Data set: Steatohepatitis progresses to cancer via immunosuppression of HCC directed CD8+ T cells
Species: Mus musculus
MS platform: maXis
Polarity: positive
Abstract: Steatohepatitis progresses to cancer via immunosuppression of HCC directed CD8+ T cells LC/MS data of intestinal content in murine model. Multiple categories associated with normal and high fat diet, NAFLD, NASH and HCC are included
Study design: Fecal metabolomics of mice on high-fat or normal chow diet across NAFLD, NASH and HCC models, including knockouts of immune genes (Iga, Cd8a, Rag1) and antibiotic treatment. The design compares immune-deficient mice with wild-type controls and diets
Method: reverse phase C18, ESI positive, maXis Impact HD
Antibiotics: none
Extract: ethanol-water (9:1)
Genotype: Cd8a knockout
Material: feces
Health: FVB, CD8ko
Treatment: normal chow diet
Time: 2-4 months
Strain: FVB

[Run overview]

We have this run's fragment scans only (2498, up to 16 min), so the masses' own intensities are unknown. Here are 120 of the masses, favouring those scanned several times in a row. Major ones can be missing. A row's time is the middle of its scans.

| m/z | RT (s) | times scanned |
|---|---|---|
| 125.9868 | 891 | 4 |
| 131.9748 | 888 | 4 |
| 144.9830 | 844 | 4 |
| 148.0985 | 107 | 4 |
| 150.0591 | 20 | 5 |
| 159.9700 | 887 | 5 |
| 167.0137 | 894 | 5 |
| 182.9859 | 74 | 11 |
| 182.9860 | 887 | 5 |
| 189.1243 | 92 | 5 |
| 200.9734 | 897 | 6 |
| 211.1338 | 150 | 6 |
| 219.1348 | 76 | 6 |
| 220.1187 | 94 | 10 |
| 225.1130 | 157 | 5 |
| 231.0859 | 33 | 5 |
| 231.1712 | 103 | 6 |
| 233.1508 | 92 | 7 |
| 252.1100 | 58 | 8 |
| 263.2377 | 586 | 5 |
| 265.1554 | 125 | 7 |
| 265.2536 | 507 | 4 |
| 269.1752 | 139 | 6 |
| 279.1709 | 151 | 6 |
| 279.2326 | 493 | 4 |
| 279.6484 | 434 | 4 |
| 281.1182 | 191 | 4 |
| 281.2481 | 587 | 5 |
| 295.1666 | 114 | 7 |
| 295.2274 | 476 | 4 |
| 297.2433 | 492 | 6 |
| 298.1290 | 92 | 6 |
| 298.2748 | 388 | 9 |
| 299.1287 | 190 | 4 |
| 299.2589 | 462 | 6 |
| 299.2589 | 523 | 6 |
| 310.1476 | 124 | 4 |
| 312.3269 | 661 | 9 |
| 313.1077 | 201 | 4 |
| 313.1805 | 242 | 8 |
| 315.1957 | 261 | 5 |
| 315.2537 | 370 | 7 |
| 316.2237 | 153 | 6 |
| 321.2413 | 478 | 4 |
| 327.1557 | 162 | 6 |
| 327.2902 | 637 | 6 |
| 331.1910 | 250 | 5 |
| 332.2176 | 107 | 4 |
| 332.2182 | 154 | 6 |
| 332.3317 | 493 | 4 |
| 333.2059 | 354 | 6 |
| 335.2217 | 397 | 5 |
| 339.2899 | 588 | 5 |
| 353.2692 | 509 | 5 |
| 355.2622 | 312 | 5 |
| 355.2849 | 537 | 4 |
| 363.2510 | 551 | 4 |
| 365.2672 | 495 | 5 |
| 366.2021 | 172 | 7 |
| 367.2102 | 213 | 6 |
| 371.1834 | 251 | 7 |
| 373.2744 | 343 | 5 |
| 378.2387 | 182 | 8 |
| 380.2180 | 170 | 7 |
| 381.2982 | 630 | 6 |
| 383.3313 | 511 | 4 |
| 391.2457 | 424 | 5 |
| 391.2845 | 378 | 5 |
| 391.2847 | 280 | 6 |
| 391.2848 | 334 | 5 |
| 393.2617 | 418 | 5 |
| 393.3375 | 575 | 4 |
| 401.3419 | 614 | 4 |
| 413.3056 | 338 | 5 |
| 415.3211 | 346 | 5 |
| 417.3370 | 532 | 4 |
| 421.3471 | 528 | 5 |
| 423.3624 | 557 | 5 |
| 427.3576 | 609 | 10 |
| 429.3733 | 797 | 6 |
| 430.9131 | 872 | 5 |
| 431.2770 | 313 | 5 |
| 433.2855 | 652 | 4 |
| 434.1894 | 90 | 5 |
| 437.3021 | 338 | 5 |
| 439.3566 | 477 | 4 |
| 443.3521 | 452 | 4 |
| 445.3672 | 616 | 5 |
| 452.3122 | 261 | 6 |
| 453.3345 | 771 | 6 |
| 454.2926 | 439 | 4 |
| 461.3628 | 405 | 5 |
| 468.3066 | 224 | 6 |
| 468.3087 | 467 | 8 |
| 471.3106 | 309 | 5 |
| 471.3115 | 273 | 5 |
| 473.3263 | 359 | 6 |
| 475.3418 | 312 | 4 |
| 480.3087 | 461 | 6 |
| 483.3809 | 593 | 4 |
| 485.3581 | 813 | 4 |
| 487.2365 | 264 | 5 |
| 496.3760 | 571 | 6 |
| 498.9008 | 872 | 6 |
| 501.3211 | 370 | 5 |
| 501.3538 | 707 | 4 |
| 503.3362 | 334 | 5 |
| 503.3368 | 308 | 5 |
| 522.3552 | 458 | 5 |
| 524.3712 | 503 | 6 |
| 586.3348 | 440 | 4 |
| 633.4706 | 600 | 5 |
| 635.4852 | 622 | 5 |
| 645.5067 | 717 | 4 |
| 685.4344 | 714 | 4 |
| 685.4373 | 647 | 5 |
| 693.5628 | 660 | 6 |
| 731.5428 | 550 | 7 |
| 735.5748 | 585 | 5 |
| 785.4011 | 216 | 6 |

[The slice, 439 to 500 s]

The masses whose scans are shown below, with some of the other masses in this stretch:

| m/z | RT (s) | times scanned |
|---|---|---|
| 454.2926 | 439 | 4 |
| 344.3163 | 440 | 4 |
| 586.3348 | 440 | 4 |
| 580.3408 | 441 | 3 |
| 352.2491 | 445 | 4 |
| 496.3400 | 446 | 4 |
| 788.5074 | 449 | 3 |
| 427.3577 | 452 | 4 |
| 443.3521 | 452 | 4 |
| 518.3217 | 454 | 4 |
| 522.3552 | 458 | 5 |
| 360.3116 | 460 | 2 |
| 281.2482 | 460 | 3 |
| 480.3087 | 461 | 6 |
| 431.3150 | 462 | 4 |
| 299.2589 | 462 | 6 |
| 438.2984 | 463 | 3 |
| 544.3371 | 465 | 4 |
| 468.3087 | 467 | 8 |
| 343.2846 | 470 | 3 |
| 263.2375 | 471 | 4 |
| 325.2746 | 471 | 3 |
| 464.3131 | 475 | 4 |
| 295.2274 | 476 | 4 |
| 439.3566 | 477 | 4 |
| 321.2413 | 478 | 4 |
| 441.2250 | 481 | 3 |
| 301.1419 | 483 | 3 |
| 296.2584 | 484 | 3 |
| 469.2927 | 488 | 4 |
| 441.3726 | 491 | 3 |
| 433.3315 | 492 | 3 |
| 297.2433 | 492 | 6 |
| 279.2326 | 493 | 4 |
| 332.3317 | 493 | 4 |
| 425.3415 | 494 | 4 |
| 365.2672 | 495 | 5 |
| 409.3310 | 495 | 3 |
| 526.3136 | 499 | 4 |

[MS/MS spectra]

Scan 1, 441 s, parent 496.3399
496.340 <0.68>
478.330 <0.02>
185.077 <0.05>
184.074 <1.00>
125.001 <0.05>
Composition C24H51NO7P+; not identified further.

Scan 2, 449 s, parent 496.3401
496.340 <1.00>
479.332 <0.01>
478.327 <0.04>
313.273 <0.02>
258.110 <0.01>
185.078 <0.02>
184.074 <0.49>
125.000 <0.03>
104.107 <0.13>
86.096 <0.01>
Fragments are those of a lysophosphatidylcholine. Mass fits LPC 16:0, C24H50NO7P, as [M+H]+.

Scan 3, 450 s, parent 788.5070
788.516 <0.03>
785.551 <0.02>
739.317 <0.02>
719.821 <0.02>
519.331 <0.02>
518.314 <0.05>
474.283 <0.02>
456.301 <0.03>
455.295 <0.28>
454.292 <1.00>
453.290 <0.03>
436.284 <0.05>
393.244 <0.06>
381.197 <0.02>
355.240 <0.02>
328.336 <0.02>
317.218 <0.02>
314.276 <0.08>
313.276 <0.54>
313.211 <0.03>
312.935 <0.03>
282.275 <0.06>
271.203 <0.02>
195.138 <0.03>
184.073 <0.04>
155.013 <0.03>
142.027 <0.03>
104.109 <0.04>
Tentative composition C41H75NO11P+.

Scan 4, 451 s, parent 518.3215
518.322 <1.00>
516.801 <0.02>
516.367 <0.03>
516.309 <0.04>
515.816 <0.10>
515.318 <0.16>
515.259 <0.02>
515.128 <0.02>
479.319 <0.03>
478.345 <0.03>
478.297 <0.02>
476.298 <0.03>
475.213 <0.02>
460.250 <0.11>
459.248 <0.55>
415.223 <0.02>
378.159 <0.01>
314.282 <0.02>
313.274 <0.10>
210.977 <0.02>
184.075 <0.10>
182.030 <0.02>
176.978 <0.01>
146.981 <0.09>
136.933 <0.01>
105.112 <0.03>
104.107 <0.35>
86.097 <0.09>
Level 3: C24H50NO7P | [M+Na]+ | LPC 16:0 or isomer.

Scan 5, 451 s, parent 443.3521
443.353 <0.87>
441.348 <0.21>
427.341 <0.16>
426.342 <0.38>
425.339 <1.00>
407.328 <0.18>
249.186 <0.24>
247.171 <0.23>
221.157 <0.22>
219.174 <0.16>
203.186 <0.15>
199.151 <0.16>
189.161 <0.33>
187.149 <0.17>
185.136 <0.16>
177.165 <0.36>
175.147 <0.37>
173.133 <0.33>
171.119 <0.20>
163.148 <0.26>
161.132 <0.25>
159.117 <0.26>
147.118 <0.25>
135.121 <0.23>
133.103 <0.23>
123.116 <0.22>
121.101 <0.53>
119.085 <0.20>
Composition C29H47O3+; not identified further.

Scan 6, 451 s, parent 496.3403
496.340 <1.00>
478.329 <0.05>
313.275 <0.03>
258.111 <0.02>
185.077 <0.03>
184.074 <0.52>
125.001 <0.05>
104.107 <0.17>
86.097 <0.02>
Fragments are those of a lysophosphatidylcholine. Mass fits LPC 16:0, C24H50NO7P, as [M+H]+.

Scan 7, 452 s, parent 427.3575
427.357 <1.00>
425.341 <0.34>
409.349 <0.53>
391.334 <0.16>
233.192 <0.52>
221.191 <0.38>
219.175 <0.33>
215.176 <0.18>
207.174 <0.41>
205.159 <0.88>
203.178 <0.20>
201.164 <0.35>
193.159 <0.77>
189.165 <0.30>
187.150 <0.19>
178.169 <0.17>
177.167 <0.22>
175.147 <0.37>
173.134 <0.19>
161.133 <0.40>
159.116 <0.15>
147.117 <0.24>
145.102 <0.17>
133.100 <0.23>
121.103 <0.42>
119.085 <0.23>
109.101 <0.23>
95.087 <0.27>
Composition C29H47O2+; not identified further.

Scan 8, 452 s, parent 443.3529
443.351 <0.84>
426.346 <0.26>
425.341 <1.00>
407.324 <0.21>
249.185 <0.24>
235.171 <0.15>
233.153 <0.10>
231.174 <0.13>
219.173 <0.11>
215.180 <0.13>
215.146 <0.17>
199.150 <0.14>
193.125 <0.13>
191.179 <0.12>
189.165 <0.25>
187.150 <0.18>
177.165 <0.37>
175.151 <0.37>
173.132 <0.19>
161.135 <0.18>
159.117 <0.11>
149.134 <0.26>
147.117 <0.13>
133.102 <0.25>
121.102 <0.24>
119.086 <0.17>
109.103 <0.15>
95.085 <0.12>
Composition C29H47O3+; not identified further.

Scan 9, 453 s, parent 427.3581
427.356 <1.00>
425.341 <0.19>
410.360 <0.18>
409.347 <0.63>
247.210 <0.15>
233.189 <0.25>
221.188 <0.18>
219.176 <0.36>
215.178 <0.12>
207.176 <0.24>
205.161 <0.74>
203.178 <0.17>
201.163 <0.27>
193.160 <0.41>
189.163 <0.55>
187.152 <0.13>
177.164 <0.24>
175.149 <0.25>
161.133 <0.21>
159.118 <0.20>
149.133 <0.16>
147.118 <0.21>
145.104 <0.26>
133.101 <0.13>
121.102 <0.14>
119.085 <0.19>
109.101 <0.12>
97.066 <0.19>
Composition C29H47O2+; not identified further.

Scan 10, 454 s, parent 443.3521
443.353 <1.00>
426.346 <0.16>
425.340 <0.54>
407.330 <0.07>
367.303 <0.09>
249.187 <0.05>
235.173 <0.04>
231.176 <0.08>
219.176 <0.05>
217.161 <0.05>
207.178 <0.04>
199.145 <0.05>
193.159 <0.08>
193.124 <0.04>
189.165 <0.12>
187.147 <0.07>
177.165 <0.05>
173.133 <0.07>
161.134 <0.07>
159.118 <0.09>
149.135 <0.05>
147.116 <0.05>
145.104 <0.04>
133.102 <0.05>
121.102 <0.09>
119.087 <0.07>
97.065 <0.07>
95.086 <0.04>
Composition C29H47O3+; not identified further.

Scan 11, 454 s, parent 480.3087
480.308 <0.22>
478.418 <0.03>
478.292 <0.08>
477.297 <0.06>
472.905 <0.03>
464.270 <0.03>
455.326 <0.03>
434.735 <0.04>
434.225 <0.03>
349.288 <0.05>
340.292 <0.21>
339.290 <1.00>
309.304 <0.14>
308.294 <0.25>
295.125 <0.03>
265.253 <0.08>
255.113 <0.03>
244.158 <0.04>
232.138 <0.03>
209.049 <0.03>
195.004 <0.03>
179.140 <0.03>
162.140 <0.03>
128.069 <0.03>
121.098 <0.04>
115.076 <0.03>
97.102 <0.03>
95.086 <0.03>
[M+H]+ of LPE 18:1, C23H46NO7P (rule-based lipid annotation).

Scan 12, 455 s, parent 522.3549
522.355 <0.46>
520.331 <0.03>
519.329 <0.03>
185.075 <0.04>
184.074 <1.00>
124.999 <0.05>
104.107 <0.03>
lysophosphatidylcholine; LPC 18:1; C26H52NO7P; [M+H]+.

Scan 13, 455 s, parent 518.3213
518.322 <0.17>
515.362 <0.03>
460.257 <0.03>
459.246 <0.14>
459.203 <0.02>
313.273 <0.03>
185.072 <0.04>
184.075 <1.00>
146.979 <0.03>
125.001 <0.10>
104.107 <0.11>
Composition C24H50NNaO7P+; not identified further.

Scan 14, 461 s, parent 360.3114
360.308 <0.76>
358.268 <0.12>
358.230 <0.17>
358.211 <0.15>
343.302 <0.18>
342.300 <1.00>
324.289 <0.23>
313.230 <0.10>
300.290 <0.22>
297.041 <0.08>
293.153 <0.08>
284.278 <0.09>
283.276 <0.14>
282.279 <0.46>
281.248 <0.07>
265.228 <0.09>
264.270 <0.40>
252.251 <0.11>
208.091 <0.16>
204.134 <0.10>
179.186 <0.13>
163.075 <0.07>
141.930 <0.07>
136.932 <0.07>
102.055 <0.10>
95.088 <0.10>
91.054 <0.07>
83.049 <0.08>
Composition C20H42NO4+; not identified further.

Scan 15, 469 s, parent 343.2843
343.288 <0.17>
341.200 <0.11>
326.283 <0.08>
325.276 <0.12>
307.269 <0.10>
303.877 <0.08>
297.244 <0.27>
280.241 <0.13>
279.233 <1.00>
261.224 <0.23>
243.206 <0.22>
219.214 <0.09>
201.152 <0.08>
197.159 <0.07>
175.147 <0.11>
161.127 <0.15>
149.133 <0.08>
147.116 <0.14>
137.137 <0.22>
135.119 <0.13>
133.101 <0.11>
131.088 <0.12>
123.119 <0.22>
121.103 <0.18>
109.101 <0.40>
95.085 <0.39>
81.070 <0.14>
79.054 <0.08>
Likely formula C20H38O4 ([M+H]+, ion C20H39O4+).

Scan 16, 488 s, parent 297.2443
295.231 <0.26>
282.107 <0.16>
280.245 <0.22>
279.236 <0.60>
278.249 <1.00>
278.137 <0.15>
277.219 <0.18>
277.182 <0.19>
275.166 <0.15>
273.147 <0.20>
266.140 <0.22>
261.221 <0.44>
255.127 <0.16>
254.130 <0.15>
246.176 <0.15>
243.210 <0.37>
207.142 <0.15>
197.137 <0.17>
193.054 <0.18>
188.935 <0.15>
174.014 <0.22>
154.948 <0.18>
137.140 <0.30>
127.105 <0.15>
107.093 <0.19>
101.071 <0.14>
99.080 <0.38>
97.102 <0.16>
Tentative composition C18H33O3+. Much of the strong signal is not assigned to this ion.

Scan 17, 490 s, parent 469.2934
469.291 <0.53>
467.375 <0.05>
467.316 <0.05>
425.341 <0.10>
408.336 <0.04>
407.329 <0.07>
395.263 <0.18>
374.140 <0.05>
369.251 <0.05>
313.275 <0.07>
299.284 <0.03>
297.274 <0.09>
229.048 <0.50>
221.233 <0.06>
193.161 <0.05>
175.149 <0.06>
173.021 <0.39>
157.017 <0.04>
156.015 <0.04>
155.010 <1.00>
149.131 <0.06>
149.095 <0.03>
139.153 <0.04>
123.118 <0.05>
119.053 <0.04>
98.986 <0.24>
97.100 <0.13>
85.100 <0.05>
Probably LPG O-16:1, C22H45O8P, as [M+H]+.

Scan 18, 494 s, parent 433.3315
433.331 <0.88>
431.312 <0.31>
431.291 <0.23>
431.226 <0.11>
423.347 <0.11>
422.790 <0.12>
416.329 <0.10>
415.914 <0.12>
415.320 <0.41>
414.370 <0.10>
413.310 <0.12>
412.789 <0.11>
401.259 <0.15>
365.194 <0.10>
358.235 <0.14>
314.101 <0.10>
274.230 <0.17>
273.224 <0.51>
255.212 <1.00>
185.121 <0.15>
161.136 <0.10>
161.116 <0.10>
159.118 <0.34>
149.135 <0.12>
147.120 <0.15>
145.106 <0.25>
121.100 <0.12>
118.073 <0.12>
Composition C27H45O4+; not identified further.

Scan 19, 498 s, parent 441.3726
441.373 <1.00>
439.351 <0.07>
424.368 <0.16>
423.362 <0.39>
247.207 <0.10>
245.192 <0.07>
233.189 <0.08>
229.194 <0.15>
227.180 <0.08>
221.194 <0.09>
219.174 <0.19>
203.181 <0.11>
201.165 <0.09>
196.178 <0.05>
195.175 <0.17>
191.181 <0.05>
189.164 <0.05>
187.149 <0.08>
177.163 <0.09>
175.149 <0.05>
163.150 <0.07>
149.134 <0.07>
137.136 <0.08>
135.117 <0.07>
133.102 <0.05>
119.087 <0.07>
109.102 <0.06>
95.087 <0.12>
Composition C30H49O2+; not identified further.

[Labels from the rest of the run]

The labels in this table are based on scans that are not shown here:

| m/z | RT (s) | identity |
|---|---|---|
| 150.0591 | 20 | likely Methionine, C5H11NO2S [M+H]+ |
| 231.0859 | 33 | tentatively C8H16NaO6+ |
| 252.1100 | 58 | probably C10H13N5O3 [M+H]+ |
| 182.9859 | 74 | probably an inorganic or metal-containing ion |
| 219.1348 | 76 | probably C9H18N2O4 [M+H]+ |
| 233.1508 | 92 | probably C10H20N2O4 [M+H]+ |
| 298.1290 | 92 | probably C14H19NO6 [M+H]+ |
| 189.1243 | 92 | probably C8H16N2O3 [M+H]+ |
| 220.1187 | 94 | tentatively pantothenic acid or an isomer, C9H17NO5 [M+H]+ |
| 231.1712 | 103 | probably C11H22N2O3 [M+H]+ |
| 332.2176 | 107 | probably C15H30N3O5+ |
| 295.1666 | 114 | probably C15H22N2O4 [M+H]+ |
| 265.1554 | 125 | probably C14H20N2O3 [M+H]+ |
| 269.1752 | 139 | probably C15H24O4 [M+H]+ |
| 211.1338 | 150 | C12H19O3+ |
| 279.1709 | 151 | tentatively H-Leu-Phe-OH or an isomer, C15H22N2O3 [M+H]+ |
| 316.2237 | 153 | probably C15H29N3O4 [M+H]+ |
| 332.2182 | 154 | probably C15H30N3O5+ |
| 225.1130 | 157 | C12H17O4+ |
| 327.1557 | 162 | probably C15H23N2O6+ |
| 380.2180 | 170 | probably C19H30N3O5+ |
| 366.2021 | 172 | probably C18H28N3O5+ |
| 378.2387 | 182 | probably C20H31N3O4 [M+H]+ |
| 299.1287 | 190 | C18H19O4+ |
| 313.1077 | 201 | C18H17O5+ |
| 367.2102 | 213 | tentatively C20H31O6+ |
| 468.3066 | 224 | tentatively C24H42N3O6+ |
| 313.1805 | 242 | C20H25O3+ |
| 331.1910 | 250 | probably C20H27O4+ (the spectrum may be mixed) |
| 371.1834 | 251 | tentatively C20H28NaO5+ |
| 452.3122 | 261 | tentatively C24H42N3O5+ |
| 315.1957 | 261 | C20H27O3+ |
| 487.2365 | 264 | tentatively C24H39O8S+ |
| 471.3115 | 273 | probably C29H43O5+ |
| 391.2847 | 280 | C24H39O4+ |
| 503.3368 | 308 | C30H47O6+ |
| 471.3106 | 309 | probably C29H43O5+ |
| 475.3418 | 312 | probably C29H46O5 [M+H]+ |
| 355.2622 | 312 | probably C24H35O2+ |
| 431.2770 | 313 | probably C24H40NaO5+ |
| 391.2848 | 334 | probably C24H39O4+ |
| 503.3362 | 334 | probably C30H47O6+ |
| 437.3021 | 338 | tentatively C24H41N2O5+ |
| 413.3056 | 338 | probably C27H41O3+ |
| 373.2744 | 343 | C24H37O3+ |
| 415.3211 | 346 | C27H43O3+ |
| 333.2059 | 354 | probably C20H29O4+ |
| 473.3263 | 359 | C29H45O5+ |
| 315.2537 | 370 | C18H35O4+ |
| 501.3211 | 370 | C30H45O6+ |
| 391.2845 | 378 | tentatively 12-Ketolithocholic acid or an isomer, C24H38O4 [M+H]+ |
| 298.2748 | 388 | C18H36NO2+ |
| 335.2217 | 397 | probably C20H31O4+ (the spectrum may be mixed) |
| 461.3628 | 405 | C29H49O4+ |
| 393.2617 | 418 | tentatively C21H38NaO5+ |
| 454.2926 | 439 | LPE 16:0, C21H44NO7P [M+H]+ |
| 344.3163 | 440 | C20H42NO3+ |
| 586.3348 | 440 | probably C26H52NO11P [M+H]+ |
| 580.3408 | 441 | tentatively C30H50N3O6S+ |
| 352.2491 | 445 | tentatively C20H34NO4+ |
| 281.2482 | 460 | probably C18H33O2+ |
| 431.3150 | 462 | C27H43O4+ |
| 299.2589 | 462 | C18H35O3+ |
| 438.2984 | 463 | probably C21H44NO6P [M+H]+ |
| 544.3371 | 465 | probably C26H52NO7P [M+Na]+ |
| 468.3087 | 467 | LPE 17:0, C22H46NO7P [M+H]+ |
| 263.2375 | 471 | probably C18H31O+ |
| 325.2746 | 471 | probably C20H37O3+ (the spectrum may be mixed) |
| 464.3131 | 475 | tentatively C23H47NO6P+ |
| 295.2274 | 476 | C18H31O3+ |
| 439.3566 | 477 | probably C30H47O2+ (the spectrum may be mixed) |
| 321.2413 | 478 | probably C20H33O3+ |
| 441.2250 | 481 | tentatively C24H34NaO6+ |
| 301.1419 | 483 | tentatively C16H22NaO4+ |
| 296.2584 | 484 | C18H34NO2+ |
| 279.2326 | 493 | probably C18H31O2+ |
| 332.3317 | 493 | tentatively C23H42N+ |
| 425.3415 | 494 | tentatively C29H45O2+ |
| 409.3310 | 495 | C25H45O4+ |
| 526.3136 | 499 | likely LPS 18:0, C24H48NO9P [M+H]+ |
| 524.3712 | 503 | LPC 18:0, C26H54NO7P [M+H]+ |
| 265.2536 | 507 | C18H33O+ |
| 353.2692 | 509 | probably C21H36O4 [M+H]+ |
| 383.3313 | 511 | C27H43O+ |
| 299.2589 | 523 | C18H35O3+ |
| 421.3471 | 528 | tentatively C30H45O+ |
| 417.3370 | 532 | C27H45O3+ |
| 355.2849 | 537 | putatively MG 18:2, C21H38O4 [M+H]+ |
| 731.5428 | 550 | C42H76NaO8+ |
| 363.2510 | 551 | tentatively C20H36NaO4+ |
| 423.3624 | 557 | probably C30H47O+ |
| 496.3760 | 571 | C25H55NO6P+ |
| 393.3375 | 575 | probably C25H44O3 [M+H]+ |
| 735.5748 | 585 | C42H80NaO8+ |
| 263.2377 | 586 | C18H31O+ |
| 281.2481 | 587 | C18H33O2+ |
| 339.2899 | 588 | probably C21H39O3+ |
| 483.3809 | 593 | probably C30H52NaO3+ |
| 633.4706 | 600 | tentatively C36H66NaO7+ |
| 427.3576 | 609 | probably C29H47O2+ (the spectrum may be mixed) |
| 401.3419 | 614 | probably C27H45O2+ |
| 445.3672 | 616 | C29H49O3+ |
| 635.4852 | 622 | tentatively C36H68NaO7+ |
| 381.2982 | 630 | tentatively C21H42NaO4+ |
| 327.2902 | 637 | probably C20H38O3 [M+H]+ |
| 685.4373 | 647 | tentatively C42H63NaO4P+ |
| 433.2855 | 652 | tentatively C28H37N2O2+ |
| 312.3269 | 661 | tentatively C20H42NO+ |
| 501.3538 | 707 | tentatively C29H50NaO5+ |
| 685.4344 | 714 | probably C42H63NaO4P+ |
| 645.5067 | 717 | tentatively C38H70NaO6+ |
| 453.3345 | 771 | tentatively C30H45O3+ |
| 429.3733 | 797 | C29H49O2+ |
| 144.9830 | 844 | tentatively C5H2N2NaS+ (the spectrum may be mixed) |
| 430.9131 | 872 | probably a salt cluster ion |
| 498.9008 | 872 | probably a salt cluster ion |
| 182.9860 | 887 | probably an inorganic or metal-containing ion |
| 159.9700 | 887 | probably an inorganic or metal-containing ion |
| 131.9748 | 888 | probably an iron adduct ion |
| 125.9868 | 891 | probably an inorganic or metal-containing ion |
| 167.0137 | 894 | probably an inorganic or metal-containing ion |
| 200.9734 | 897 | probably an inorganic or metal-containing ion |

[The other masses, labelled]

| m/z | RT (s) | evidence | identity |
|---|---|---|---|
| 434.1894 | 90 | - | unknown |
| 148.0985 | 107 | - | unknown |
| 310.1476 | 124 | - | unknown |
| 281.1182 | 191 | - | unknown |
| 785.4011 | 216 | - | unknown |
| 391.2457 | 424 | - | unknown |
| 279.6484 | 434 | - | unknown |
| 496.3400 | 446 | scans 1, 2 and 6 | LPC 16:0, C24H50NO7P [M+H]+ |
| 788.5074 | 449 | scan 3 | tentatively C41H75NO11P+ |
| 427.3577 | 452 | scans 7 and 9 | C29H47O2+ |
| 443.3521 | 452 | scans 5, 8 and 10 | C29H47O3+ |
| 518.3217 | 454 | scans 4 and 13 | tentatively LPC 16:0 or an isomer, C24H50NO7P [M+Na]+ |
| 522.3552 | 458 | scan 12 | LPC 18:1, C26H52NO7P [M+H]+ |
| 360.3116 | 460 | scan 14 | C20H42NO4+ |
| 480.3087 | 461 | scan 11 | LPE 18:1, C23H46NO7P [M+H]+ |
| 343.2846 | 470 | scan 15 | probably C20H38O4 [M+H]+ |
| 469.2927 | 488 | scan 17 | likely LPG O-16:1, C22H45O8P [M+H]+ |
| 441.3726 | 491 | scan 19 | C30H49O2+ |
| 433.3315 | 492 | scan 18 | probably C27H45O4+ |
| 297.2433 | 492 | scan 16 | tentatively C18H33O3+ (the spectrum may be mixed) |
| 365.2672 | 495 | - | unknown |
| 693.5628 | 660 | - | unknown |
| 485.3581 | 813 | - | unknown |